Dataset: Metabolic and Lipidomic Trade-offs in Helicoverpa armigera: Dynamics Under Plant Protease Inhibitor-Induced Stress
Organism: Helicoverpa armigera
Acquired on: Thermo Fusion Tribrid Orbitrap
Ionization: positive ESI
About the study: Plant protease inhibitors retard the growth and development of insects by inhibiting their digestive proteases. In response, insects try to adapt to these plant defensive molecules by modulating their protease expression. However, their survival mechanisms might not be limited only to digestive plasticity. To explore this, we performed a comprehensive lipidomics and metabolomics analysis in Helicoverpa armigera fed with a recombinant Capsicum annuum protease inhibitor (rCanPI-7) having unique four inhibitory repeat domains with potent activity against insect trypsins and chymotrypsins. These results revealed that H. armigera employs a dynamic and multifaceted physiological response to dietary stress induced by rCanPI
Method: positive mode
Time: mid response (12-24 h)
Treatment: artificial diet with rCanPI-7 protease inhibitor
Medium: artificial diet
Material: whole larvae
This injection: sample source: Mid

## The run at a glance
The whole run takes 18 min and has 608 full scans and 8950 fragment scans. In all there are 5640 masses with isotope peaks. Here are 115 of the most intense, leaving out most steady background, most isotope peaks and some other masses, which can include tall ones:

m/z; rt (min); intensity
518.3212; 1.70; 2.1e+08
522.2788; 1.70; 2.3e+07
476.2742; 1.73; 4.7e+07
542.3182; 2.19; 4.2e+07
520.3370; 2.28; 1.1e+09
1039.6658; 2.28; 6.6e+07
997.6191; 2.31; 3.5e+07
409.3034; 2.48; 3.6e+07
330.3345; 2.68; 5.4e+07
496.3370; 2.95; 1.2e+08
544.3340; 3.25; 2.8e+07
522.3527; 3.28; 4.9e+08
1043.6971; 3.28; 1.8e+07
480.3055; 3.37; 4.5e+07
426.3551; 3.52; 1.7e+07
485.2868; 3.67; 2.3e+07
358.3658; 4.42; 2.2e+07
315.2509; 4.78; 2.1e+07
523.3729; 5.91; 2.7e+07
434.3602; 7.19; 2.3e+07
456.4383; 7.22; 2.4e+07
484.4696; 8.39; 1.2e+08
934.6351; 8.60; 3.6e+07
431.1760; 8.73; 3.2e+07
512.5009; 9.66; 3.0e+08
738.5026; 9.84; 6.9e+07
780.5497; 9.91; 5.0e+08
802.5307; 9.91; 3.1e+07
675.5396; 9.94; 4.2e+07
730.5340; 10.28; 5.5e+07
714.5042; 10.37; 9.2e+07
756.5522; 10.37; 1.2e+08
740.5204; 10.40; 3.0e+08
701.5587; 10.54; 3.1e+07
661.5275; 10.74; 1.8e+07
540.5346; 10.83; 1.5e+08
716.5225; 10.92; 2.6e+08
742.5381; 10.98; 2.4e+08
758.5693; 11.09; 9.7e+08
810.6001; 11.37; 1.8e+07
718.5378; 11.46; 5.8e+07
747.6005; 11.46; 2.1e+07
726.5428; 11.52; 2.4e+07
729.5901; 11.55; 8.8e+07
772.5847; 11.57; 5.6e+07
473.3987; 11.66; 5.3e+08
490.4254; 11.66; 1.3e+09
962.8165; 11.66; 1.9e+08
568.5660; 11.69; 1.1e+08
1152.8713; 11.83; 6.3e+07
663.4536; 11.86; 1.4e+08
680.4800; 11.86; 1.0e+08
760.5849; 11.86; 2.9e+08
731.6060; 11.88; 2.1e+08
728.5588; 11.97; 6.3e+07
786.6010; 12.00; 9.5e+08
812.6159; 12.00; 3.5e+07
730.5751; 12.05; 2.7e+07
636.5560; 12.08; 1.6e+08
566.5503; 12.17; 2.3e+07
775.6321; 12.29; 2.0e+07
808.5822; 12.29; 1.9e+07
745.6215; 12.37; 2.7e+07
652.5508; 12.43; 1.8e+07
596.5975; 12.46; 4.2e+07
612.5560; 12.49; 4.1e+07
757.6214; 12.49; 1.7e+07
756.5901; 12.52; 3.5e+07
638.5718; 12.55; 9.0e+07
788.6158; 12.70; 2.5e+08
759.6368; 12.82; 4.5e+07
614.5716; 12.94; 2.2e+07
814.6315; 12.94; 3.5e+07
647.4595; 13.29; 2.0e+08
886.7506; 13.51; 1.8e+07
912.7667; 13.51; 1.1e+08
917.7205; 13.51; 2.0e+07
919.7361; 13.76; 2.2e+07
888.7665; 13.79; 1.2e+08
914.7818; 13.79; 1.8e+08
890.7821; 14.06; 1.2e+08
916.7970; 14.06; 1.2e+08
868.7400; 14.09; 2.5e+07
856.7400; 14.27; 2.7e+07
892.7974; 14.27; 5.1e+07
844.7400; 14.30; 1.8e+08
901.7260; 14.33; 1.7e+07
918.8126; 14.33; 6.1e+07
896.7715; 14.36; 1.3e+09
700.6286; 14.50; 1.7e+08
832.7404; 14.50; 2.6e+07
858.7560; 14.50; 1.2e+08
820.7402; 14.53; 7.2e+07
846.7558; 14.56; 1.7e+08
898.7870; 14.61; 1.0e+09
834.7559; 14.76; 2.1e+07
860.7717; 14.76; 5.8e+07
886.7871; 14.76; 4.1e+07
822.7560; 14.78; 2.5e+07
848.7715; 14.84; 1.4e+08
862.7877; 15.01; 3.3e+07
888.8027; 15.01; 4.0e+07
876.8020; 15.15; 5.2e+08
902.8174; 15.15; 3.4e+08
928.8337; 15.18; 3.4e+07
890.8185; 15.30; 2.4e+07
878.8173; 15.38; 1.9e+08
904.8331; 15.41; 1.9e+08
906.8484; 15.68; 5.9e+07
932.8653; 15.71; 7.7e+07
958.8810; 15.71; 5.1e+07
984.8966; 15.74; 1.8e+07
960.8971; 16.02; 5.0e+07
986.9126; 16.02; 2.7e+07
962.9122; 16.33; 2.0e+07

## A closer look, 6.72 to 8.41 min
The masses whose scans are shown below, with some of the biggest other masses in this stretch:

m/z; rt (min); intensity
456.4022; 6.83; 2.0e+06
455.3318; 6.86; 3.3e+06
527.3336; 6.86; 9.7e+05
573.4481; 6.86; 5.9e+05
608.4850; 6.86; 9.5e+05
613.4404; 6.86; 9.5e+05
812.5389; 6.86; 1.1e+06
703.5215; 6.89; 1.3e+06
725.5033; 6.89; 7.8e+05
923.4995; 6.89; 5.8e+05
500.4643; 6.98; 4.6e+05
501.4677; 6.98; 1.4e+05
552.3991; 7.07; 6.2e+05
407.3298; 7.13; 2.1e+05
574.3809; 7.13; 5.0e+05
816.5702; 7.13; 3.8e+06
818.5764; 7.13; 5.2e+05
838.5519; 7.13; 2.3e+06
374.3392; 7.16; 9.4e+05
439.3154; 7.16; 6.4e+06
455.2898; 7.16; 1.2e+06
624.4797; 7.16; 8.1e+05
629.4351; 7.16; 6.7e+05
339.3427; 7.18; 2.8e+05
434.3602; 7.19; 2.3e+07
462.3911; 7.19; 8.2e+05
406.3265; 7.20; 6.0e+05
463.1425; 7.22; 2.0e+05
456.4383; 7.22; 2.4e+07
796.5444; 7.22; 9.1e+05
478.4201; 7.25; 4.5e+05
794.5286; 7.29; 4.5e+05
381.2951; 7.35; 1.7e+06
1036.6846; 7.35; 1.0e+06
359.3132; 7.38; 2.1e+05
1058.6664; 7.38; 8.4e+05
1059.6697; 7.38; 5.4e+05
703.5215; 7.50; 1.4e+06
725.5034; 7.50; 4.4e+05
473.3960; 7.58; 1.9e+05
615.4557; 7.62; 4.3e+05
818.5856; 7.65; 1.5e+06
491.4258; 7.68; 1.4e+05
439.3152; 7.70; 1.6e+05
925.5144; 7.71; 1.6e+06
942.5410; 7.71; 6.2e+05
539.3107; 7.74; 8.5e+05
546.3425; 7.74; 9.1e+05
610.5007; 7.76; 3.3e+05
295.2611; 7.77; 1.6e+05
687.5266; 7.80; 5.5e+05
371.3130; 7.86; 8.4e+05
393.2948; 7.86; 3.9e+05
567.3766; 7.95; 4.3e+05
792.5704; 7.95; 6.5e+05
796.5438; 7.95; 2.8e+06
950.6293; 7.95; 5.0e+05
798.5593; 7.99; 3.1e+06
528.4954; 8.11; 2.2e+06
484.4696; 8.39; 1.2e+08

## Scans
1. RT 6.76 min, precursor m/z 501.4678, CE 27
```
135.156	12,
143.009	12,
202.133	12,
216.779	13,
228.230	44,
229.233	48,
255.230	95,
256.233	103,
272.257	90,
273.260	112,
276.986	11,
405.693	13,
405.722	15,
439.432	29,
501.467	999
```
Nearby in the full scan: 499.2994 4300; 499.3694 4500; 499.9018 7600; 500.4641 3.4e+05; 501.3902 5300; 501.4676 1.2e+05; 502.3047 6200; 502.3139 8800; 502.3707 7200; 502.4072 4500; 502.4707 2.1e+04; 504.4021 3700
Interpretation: Tentative composition C30H62NO4+. The selected precursor is its M+1 isotope peak.

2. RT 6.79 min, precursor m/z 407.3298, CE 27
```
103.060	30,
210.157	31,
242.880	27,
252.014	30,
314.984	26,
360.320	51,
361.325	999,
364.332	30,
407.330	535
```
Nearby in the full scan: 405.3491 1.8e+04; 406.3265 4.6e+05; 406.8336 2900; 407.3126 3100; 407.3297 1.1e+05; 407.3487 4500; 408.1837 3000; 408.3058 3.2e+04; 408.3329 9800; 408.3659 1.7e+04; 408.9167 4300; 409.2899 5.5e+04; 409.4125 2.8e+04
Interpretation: Tentative composition C23H45NNaO3+. The selected precursor is its M+1 isotope peak.

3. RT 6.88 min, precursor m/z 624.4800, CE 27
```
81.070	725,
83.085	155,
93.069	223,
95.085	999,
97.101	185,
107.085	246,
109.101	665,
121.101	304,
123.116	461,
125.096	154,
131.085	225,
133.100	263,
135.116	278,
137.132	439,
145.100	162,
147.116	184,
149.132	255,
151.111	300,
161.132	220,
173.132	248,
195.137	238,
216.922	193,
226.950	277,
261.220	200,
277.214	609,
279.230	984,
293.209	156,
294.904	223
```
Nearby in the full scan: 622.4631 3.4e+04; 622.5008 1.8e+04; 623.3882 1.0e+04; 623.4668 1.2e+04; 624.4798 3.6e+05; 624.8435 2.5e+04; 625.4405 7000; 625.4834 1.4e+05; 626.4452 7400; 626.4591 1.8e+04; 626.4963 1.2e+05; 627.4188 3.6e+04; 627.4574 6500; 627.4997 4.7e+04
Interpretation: Tentative composition C36H66NO7+.
Structure candidates for C36H62O7 [M+NH4]+, most likely first:
- CCCCCC1OC1CC=CCCCCCCCC(=O)OOOC(=O)CCCCCCCC=CCC1OC1CCCCC (in silico): 0.12
- other: 0.88
Peak assignments:
- 293.209 = C18H29O3+
- 279.230 = C18H31O2+
- 277.214 = C18H29O2+
- 261.220 = C18H29O+
- 195.137 = C12H19O2+
- 173.132 = C13H17+
- 161.132 = C12H17+
- 151.111 = C10H15O+
- 149.132 = C11H17+
- 147.116 = C11H15+
- 145.100 = C11H13+
- 137.132 = C10H17+
- 135.116 = C10H15+
- 133.100 = C10H13+
- 131.085 = C10H11+
- 125.096 = C8H13O+
- 123.116 = C9H15+
- 121.101 = C9H13+
- 109.101 = C8H13+
- 107.085 = C8H11+
- 97.101 = C7H13+
- 95.085 = C7H11+
- 93.069 = C7H9+
- 83.085 = C6H11+
- 81.070 = C6H9+

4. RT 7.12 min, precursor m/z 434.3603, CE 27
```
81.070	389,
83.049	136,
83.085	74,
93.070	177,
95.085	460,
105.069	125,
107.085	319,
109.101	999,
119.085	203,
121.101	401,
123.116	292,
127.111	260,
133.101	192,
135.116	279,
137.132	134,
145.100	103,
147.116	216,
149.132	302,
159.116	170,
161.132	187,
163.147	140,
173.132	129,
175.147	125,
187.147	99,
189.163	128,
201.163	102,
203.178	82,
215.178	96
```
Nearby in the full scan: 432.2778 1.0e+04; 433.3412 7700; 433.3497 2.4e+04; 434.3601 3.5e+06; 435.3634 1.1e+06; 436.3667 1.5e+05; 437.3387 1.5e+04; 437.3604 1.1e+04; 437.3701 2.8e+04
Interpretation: C27H48NO3+; most likely C27H44O3 as [M+NH4]+. No structure assigned. Class: Prenol lipids.
Structure candidates for C27H44O3 [M+NH4]+, most likely first:
- Secalciferol, C=C1CCC(O)CC1=CC=C1CCCC2(C)C1CCC2C(C)CCC(O)C(C)(C)O: 0.11
- other: 0.89
Peak assignments:
- 215.178 = C16H23+
- 203.178 = C15H23+
- 201.163 = C15H21+
- 189.163 = C14H21+
- 187.147 = C14H19+
- 175.147 = C13H19+
- 173.132 = C13H17+
- 163.147 = C12H19+
- 161.132 = C12H17+
- 159.116 = C12H15+
- 149.132 = C11H17+
- 147.116 = C11H15+
- 145.100 = C11H13+
- 137.132 = C10H17+
- 135.116 = C10H15+
- 133.101 = C10H13+
- 127.111 = C8H15O+
- 123.116 = C9H15+
- 121.101 = C9H13+
- 119.085 = C9H11+
- 109.101 = C8H13+
- 107.085 = C8H11+
- 105.069 = C8H9+
- 95.085 = C7H11+
- 93.070 = C7H9+
- 83.085 = C6H11+
- 83.049 = C5H7O+
- 81.070 = C6H9+

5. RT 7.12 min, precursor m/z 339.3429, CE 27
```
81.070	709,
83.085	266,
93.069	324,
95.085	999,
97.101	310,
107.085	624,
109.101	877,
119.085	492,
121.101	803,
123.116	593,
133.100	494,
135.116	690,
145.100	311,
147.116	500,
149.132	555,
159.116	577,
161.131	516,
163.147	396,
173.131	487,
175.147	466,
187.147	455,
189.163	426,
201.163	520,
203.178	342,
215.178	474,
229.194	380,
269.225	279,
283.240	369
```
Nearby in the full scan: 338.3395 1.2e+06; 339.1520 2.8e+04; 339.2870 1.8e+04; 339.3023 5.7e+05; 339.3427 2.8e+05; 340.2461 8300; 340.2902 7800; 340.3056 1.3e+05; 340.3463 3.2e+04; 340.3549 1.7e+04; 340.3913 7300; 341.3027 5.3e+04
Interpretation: Tentative composition C22H44NO+. The selected precursor is its M+1 isotope peak. The spectrum may be mixed.

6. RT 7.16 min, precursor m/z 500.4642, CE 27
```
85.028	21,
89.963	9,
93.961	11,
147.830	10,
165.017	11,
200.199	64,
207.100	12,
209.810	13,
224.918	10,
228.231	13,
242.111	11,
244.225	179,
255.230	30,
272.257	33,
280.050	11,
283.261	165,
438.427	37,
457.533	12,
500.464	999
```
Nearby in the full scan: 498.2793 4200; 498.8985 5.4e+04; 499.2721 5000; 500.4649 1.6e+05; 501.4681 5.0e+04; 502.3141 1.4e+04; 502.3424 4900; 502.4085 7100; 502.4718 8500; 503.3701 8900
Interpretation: C30H62NO4+; most likely C30H61NO4 as [M+H]+. No structure assigned.
Structure candidates for C30H61NO4 [M+H]+, most likely first:
- CCCCCCCCCCCCCCCC(=O)OCCN(CCCCCCCC)CCOCCO (in silico): 0.20
- other: 0.80
Peak assignments:
- 500.464 = C30H62NO4+ (precursor)
- 438.427 = C28H56NO2+ (loss of C2H6O2)
- 283.261 = C18H35O2+
- 272.257 = C16H34NO2+
- 255.230 = C16H31O2+
- 244.225 = C14H30NO2+
- 228.231 = C14H30NO+
- 200.199 = C12H26NO+
- 85.028 = C4H5O2+

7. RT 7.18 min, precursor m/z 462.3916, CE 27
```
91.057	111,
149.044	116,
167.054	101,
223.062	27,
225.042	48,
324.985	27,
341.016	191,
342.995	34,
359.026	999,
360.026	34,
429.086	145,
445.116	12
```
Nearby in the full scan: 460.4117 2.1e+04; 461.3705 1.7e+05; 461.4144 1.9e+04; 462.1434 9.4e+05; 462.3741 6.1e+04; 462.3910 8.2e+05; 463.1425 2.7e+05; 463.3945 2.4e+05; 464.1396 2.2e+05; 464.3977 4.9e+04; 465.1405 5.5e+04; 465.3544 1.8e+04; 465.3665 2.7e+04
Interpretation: Reads as siloxane background ion. The spectrum may be mixed.

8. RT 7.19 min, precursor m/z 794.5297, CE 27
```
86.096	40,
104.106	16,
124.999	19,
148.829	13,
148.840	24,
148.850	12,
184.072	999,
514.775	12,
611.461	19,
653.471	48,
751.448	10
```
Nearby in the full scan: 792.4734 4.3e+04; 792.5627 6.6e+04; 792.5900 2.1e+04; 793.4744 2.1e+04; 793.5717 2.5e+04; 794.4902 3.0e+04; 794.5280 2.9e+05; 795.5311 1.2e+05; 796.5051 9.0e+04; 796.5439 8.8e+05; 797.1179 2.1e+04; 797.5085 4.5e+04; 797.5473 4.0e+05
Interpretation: Likely the lipid PC 36:6;O (C44H76NO9P, [M+H]+).
Peak assignments:
- 184.072 = C5H15NO4P+

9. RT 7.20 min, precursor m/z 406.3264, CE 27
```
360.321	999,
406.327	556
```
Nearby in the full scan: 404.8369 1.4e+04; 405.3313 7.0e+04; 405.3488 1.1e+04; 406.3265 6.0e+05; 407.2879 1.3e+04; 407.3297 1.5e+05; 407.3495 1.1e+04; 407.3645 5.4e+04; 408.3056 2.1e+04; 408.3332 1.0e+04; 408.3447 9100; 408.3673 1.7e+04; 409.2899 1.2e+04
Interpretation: C23H45NNaO3+; most likely C23H45NO3 as [M+Na]+. No structure assigned. This ion alone may not settle the call.
Peak assignments:
- 406.327 = C23H45NNaO3+ (precursor)
- 360.321 = C22H43NNaO+ (loss of CH2O2)

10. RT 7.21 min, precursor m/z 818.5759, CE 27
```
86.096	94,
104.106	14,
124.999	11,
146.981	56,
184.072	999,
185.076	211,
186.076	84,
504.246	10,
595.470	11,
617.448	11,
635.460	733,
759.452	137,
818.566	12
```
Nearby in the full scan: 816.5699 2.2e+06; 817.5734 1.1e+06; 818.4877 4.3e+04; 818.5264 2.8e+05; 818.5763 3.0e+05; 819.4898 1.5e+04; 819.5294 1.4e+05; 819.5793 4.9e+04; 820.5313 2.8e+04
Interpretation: A weak lead: PC 36:3;O2, C44H82NO10P, [M+H]+. The selected precursor is its M+2 isotope peak. The spectrum may be mixed.

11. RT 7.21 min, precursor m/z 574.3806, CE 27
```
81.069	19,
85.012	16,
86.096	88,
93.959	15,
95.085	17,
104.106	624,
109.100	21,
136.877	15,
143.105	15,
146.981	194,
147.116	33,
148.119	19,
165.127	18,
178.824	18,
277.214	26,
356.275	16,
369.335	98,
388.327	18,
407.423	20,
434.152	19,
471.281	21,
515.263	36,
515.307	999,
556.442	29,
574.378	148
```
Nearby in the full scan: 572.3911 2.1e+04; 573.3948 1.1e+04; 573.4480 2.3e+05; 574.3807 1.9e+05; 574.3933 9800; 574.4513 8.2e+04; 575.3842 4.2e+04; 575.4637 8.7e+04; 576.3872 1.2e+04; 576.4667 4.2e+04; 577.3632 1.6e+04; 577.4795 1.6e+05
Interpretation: C28H58NNaO7P+; most likely C28H58NO7P as [M+Na]+. No structure assigned. Class: Glycerophospholipids.
Peak assignments:
- 574.378 = C28H58NNaO7P+ (precursor)
- 515.307 = C25H49NaO7P+ (loss of C3H9N)
- 369.335 = C23H45O3+
- 146.981 = C2H5NaO4P+
- 104.106 = C5H14NO+
- 86.096 = C5H12N+

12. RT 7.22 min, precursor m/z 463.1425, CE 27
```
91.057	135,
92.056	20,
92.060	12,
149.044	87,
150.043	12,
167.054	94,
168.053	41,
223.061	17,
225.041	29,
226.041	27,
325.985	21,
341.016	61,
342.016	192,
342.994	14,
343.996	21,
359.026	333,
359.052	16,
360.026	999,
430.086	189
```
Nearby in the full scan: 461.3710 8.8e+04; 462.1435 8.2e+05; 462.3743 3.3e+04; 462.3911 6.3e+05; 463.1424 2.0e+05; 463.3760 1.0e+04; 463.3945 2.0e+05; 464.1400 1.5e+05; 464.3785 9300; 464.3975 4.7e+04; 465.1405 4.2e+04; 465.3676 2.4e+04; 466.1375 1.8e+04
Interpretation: Reads as siloxane background ion. A better scan would help confirm this. The spectrum may be mixed.

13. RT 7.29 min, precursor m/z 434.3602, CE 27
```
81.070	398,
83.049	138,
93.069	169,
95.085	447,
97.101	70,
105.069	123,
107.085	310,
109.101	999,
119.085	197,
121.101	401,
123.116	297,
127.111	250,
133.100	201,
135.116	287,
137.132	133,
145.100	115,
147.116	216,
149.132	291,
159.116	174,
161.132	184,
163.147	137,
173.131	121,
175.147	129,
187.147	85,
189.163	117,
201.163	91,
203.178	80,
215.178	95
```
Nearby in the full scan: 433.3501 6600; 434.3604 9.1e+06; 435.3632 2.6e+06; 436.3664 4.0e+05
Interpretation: C27H48NO3+; most likely C27H44O3 as [M+NH4]+. No structure assigned. Class: Prenol lipids.
Structure candidates for C27H44O3 [M+NH4]+, most likely first:
- Secalciferol, C=C1CCC(O)CC1=CC=C1CCCC2(C)C1CCC2C(C)CCC(O)C(C)(C)O: 0.11
- other: 0.89
Peak assignments:
- 215.178 = C16H23+
- 203.178 = C15H23+
- 201.163 = C15H21+
- 189.163 = C14H21+
- 187.147 = C14H19+
- 175.147 = C13H19+
- 173.131 = C13H17+
- 163.147 = C12H19+
- 161.132 = C12H17+
- 159.116 = C12H15+
- 149.132 = C11H17+
- 147.116 = C11H15+
- 145.100 = C11H13+
- 137.132 = C10H17+
- 135.116 = C10H15+
- 133.100 = C10H13+
- 127.111 = C8H15O+
- 123.116 = C9H15+
- 121.101 = C9H13+
- 119.085 = C9H11+
- 109.101 = C8H13+
- 107.085 = C8H11+
- 105.069 = C8H9+
- 97.101 = C7H13+
- 95.085 = C7H11+
- 93.069 = C7H9+
- 83.049 = C5H7O+
- 81.070 = C6H9+

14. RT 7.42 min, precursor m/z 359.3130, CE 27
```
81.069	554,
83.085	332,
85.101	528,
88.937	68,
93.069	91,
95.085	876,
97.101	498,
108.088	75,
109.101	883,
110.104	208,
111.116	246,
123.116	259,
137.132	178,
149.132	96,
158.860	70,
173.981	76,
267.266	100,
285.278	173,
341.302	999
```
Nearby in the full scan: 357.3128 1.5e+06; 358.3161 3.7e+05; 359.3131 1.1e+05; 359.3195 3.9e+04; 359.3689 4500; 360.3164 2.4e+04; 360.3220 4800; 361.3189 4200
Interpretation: Likely the lipid MG 18:0 (C21H42O4, [M+H]+).
Peak assignments:
- 341.302 = C21H41O3+ (loss of H2O)
- 285.278 = C18H37O2+ (loss of C3H6O2)
- 267.266 = C18H35O+ (loss of C3H8O3)
- 149.132 = C11H17+
- 137.132 = C10H17+
- 123.116 = C9H15+
- 111.116 = C8H15+
- 109.101 = C8H13+
- 97.101 = C7H13+
- 95.085 = C7H11+
- 93.069 = C7H9+
- 85.101 = C6H13+
- 83.085 = C6H11+
- 81.069 = C6H9+

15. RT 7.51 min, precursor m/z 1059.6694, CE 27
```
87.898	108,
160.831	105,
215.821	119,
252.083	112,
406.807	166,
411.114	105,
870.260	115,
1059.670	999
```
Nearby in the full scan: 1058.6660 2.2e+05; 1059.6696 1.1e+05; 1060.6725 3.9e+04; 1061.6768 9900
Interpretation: Tentative composition C53H93N7NaO13+. The selected precursor is its M+1 isotope peak.

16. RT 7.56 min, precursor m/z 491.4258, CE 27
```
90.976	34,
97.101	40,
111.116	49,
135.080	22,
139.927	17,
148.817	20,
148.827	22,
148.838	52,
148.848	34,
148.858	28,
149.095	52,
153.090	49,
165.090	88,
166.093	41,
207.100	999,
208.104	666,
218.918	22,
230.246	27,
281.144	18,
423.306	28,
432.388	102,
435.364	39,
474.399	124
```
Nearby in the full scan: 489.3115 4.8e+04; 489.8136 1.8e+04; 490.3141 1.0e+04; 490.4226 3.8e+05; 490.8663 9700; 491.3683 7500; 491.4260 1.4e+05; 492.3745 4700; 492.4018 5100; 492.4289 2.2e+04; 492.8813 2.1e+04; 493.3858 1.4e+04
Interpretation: Tentatively alpha-TOCHOPHERYL ACETATE, CC(=O)Oc1c(C)c(C)c2c(c1C)CCC(C)(CCCC(C)CCCC(C)CCCC(C)C)O2 or a related isomer (C31H52O3, [M+NH4]+). Class: Prenol lipids. The selected precursor is its M+1 isotope peak.

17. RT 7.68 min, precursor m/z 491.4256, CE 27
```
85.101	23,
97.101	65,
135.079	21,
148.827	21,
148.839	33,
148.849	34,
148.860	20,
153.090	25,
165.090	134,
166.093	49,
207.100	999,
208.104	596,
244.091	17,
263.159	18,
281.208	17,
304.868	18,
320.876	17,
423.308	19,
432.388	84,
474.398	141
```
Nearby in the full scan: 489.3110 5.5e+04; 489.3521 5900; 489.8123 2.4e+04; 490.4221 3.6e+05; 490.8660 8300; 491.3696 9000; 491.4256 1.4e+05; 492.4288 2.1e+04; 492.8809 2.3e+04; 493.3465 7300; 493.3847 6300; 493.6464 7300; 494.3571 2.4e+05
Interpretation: Tentatively alpha-TOCHOPHERYL ACETATE, CC(=O)Oc1c(C)c(C)c2c(c1C)CCC(C)(CCCC(C)CCCC(C)CCCC(C)C)O2 or a related isomer (C31H52O3, [M+NH4]+). Class: Prenol lipids. The selected precursor is its M+1 isotope peak.

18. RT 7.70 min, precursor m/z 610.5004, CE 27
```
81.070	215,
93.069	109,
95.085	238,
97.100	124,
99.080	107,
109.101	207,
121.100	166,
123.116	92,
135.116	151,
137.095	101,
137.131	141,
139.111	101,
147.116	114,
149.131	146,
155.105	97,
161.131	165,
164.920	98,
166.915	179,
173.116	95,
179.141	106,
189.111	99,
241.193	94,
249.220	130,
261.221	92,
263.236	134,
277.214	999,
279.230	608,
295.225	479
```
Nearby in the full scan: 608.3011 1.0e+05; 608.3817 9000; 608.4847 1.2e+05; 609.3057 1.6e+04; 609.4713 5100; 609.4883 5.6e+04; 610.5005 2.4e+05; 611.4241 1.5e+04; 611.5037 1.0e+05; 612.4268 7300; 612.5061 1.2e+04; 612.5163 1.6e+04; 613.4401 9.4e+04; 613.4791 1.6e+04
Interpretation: C36H68NO6+; most likely C36H64O6 as [M+NH4]+. No structure assigned.
Peak assignments:
- 295.225 = C18H31O3+
- 279.230 = C18H31O2+
- 277.214 = C18H29O2+
- 263.236 = C18H31O+
- 261.221 = C18H29O+
- 249.220 = C17H29O+
- 241.193 = C18H25+
- 189.111 = C9H17O4+
- 179.141 = C12H19O+
- 173.116 = C9H17O3+
- 161.131 = C12H17+
- 155.105 = C9H15O2+
- 149.131 = C11H17+
- 147.116 = C11H15+
- 139.111 = C9H15O+
- 137.131 = C10H17+
- 137.095 = C9H13O+
- 135.116 = C10H15+
- 123.116 = C9H15+
- 121.100 = C9H13+
- 109.101 = C8H13+
- 99.080 = C6H11O+
- 97.100 = C7H13+
- 95.085 = C7H11+
- 93.069 = C7H9+
- 81.070 = C6H9+

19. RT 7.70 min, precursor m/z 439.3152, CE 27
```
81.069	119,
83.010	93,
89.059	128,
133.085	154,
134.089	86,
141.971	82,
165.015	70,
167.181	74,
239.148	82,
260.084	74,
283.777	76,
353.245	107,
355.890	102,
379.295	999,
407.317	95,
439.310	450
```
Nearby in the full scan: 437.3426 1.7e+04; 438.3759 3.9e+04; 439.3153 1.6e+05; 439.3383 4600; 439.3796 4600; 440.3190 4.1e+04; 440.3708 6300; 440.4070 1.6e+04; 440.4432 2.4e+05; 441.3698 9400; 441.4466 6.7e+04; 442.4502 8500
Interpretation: Tentative composition C27H44NaO3+.
Structure candidates for C27H44O3 [M+Na]+, most likely first:
- CC(=O)OCC=C(C)CCC=C(C)CCC(=O)C(C)CCC=C(C)CCC=C(C)C: 0.12
- other: 0.88
Peak assignments:
- 379.295 = C25H40NaO+ (loss of C2H4O2)
- 83.010 = C2H4NaO2+
- 81.069 = C6H9+

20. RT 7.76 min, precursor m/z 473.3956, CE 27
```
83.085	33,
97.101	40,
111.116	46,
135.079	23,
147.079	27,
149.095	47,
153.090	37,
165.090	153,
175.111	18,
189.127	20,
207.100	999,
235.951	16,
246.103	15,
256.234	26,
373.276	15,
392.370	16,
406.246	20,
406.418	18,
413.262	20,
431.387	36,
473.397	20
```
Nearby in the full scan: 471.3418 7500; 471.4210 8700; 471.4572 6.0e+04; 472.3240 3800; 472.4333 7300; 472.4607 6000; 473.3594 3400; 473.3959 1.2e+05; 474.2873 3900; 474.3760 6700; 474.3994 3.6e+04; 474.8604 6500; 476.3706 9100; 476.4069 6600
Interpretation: Tentatively alpha-TOCHOPHERYL ACETATE, CC(=O)Oc1c(C)c(C)c2c(c1C)CCC(C)(CCCC(C)CCCC(C)CCCC(C)C)O2 or a related isomer (C31H52O3, [M+H]+).
Peak assignments:
- 473.397 = C31H53O3+ (precursor)
- 207.100 = C12H15O3+
- 165.090 = C10H13O2+
- 149.095 = C10H13O+
- 111.116 = C8H15+
- 97.101 = C7H13+

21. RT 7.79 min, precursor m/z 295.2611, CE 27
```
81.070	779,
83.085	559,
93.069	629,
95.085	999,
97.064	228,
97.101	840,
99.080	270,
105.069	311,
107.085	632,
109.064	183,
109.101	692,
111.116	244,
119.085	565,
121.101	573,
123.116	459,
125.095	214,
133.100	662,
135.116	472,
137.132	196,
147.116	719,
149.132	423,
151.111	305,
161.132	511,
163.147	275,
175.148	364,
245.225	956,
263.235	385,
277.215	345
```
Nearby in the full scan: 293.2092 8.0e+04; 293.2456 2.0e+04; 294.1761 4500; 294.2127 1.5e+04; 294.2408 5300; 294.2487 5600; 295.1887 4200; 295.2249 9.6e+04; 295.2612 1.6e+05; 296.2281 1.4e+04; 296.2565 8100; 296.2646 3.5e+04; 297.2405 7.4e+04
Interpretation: C19H35O2+; most likely C19H34O2 as [M+H]+. No structure assigned.
Peak assignments:
- 263.235 = C18H31O+ (loss of CH4O)
- 245.225 = C18H29+
- 163.147 = C12H19+
- 161.132 = C12H17+
- 151.111 = C10H15O+
- 149.132 = C11H17+
- 147.116 = C11H15+
- 137.132 = C10H17+
- 135.116 = C10H15+
- 133.100 = C10H13+
- 125.095 = C8H13O+
- 123.116 = C9H15+
- 121.101 = C9H13+
- 119.085 = C9H11+
- 111.116 = C8H15+
- 109.101 = C8H13+
- 109.064 = C7H9O+
- 107.085 = C8H11+
- 105.069 = C8H9+
- 99.080 = C6H11O+
- 97.101 = C7H13+
- 97.064 = C6H9O+
- 95.085 = C7H11+
- 93.069 = C7H9+
- 83.085 = C6H11+
- 81.070 = C6H9+

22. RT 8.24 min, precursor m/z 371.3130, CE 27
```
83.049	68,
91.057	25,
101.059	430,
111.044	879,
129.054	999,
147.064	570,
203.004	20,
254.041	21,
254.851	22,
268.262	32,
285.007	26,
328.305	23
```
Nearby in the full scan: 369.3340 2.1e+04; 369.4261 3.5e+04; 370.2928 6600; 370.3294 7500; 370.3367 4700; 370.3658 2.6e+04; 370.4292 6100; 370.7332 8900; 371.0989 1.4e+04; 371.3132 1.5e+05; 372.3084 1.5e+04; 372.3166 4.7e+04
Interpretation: [M+H]+ of C22H42O4, probably Di(2-ethylhexyl) adipate, CCCCC(CC)COC(=O)CCCCC(=O)OCC(CC)CCCC. Class: Fatty Acyls.
Structure candidates for C22H42O4 [M+H]+, most likely first:
- Di(2-ethylhexyl) adipate, CCCCC(CC)COC(=O)CCCCC(=O)OCC(CC)CCCC: 0.76
- Dioctyl adipate, CCCCCCCCOC(=O)CCCCC(=O)OCCCCCCCC: 0.07
- other: 0.17
Peak assignments:
- 147.064 = C6H11O4+
- 129.054 = C6H9O3+
- 111.044 = C6H7O2+
- 101.059 = C5H9O2+
- 83.049 = C5H7O+

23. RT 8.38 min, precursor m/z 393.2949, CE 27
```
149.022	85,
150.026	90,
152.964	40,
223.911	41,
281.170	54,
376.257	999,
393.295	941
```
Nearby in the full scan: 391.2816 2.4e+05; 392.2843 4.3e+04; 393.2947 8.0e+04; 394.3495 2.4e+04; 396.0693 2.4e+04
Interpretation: Elutes with scan 22, and together they fit one molecule, C22H42O4, as [M+H]+ there and [M+Na]+ here. The ion is then C22H42NaO4+.

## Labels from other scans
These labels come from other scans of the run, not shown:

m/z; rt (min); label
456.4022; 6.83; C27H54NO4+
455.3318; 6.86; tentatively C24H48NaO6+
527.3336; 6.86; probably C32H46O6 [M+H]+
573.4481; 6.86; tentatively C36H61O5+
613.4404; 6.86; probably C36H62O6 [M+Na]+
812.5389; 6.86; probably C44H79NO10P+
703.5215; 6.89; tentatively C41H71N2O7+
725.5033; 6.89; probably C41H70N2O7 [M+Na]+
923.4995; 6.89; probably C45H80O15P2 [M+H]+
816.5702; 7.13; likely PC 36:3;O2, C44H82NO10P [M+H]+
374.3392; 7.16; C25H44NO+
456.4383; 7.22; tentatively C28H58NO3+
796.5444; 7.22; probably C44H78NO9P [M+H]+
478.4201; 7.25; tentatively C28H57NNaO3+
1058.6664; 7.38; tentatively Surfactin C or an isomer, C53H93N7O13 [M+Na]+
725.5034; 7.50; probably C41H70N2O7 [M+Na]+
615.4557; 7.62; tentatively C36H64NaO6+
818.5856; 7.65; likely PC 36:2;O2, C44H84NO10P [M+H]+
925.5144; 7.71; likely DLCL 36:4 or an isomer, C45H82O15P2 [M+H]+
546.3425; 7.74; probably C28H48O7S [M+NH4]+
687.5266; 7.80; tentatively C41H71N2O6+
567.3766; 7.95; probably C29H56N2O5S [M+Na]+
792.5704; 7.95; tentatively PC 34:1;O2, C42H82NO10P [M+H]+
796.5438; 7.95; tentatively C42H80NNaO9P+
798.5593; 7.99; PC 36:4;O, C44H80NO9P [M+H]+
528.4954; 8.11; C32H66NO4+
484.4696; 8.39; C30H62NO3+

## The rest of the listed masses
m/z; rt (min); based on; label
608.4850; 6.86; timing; probably [M+NH4]+ of the molecule that gives 613.4404 (C36H62O6)
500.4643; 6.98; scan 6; probably C30H61NO4 [M+H]+
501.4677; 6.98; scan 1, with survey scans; probably an isotope peak of 500.4643
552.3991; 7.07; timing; probably [M+H]+ of the molecule that gives 574.3809 (C28H58NO7P)
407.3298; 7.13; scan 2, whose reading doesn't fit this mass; not assigned
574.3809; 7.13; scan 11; probably C28H58NO7P [M+Na]+
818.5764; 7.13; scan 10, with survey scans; probably an isotope peak of 816.5702
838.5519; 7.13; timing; probably [M+Na]+ of the molecule that gives 816.5702 (likely PC 36:3;O2)
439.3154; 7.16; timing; probably [M+Na]+ of the molecule that gives 434.3602 (C27H44O3)
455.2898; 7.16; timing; probably [M+K]+ of the molecule that gives 434.3602 (C27H44O3)
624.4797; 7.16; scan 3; tentatively C36H66NO7+
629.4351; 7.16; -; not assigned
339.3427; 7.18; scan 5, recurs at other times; perhaps an isotope peak of C22H44NO+ (perhaps background, or a peak's tail)
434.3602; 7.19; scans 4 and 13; probably C27H44O3 [M+NH4]+
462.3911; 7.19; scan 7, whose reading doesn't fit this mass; not assigned
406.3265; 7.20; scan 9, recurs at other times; probably C23H45NO3 [M+Na]+ (perhaps background, or a peak's tail)
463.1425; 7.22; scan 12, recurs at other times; probably a siloxane background ion (perhaps background, or a peak's tail)
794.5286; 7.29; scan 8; likely PC 36:6;O, C44H76NO9P [M+H]+
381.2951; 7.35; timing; probably [M+Na]+ of the molecule that gives 359.3132 (likely MG 18:0)
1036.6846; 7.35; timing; probably [M+H]+ of the molecule that gives 1058.6664 (tentatively Surfactin C or an isomer)
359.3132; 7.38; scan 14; likely MG 18:0, C21H42O4 [M+H]+
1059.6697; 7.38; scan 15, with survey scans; probably an isotope peak of 1058.6664
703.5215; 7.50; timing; probably [M+H]+ of the molecule that gives 725.5034 (C41H70N2O7)
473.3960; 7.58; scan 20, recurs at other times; tentatively alpha-TOCHOPHERYL ACETATE or an isomer, C31H52O3 [M+H]+ (perhaps background, or a peak's tail)
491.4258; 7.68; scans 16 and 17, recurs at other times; perhaps an isotope peak of C31H56NO3+ (perhaps background, or a peak's tail)
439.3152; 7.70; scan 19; tentatively C27H44NaO3+
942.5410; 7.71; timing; probably [M+NH4]+ of the molecule that gives 925.5144 (likely DLCL 36:4 or an isomer)
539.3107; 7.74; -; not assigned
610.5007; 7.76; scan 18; probably C36H64O6 [M+NH4]+
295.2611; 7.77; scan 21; probably C19H34O2 [M+H]+
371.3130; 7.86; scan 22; likely Di(2-ethylhexyl) adipate, C22H42O4 [M+H]+, usually a lab contaminant
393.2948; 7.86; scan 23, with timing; probably [M+Na]+ of the molecule that gives 371.3130 (likely Di(2-ethylhexyl) adipate), usually a lab contaminant
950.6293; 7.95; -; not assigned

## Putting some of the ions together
- At 6.86 min, 2 masses probably come from one molecule, C36H62O6: 613.4404 [M+Na]+ and 608.4850 [M+NH4]+.
- At 7.13 min, 2 masses probably come from one molecule, likely PC 36:3;O2 (C44H82NO10P): 816.5702 [M+H]+ and 838.5519 [M+Na]+.
- At 7.13 min, 2 masses probably come from one molecule, C28H58NO7P: 574.3809 [M+Na]+ and 552.3991 [M+H]+.
- At 7.19 min, 3 masses probably come from one molecule, C27H44O3: 434.3602 [M+NH4]+, 439.3154 [M+Na]+ and 455.2898 [M+K]+.
- At 7.38 min, 2 masses probably come from one molecule, likely MG 18:0 (C21H42O4): 359.3132 [M+H]+ and 381.2951 [M+Na]+.
- At 7.38 min, 2 masses probably come from one molecule, tentatively Surfactin C or an isomer (C53H93N7O13): 1058.6664 [M+Na]+ and 1036.6846 [M+H]+.
- At 7.50 min, 2 masses probably come from one molecule, C41H70N2O7: 725.5034 [M+Na]+ and 703.5215 [M+H]+.
- At 7.71 min, 2 masses probably come from one molecule, likely DLCL 36:4 or an isomer (C45H82O15P2): 925.5144 [M+H]+ and 942.5410 [M+NH4]+.
- At 7.86 min, 2 masses probably come from one molecule, likely Di(2-ethylhexyl) adipate (C22H42O4), usually a lab contaminant: 371.3130 [M+H]+ and 393.2948 [M+Na]+.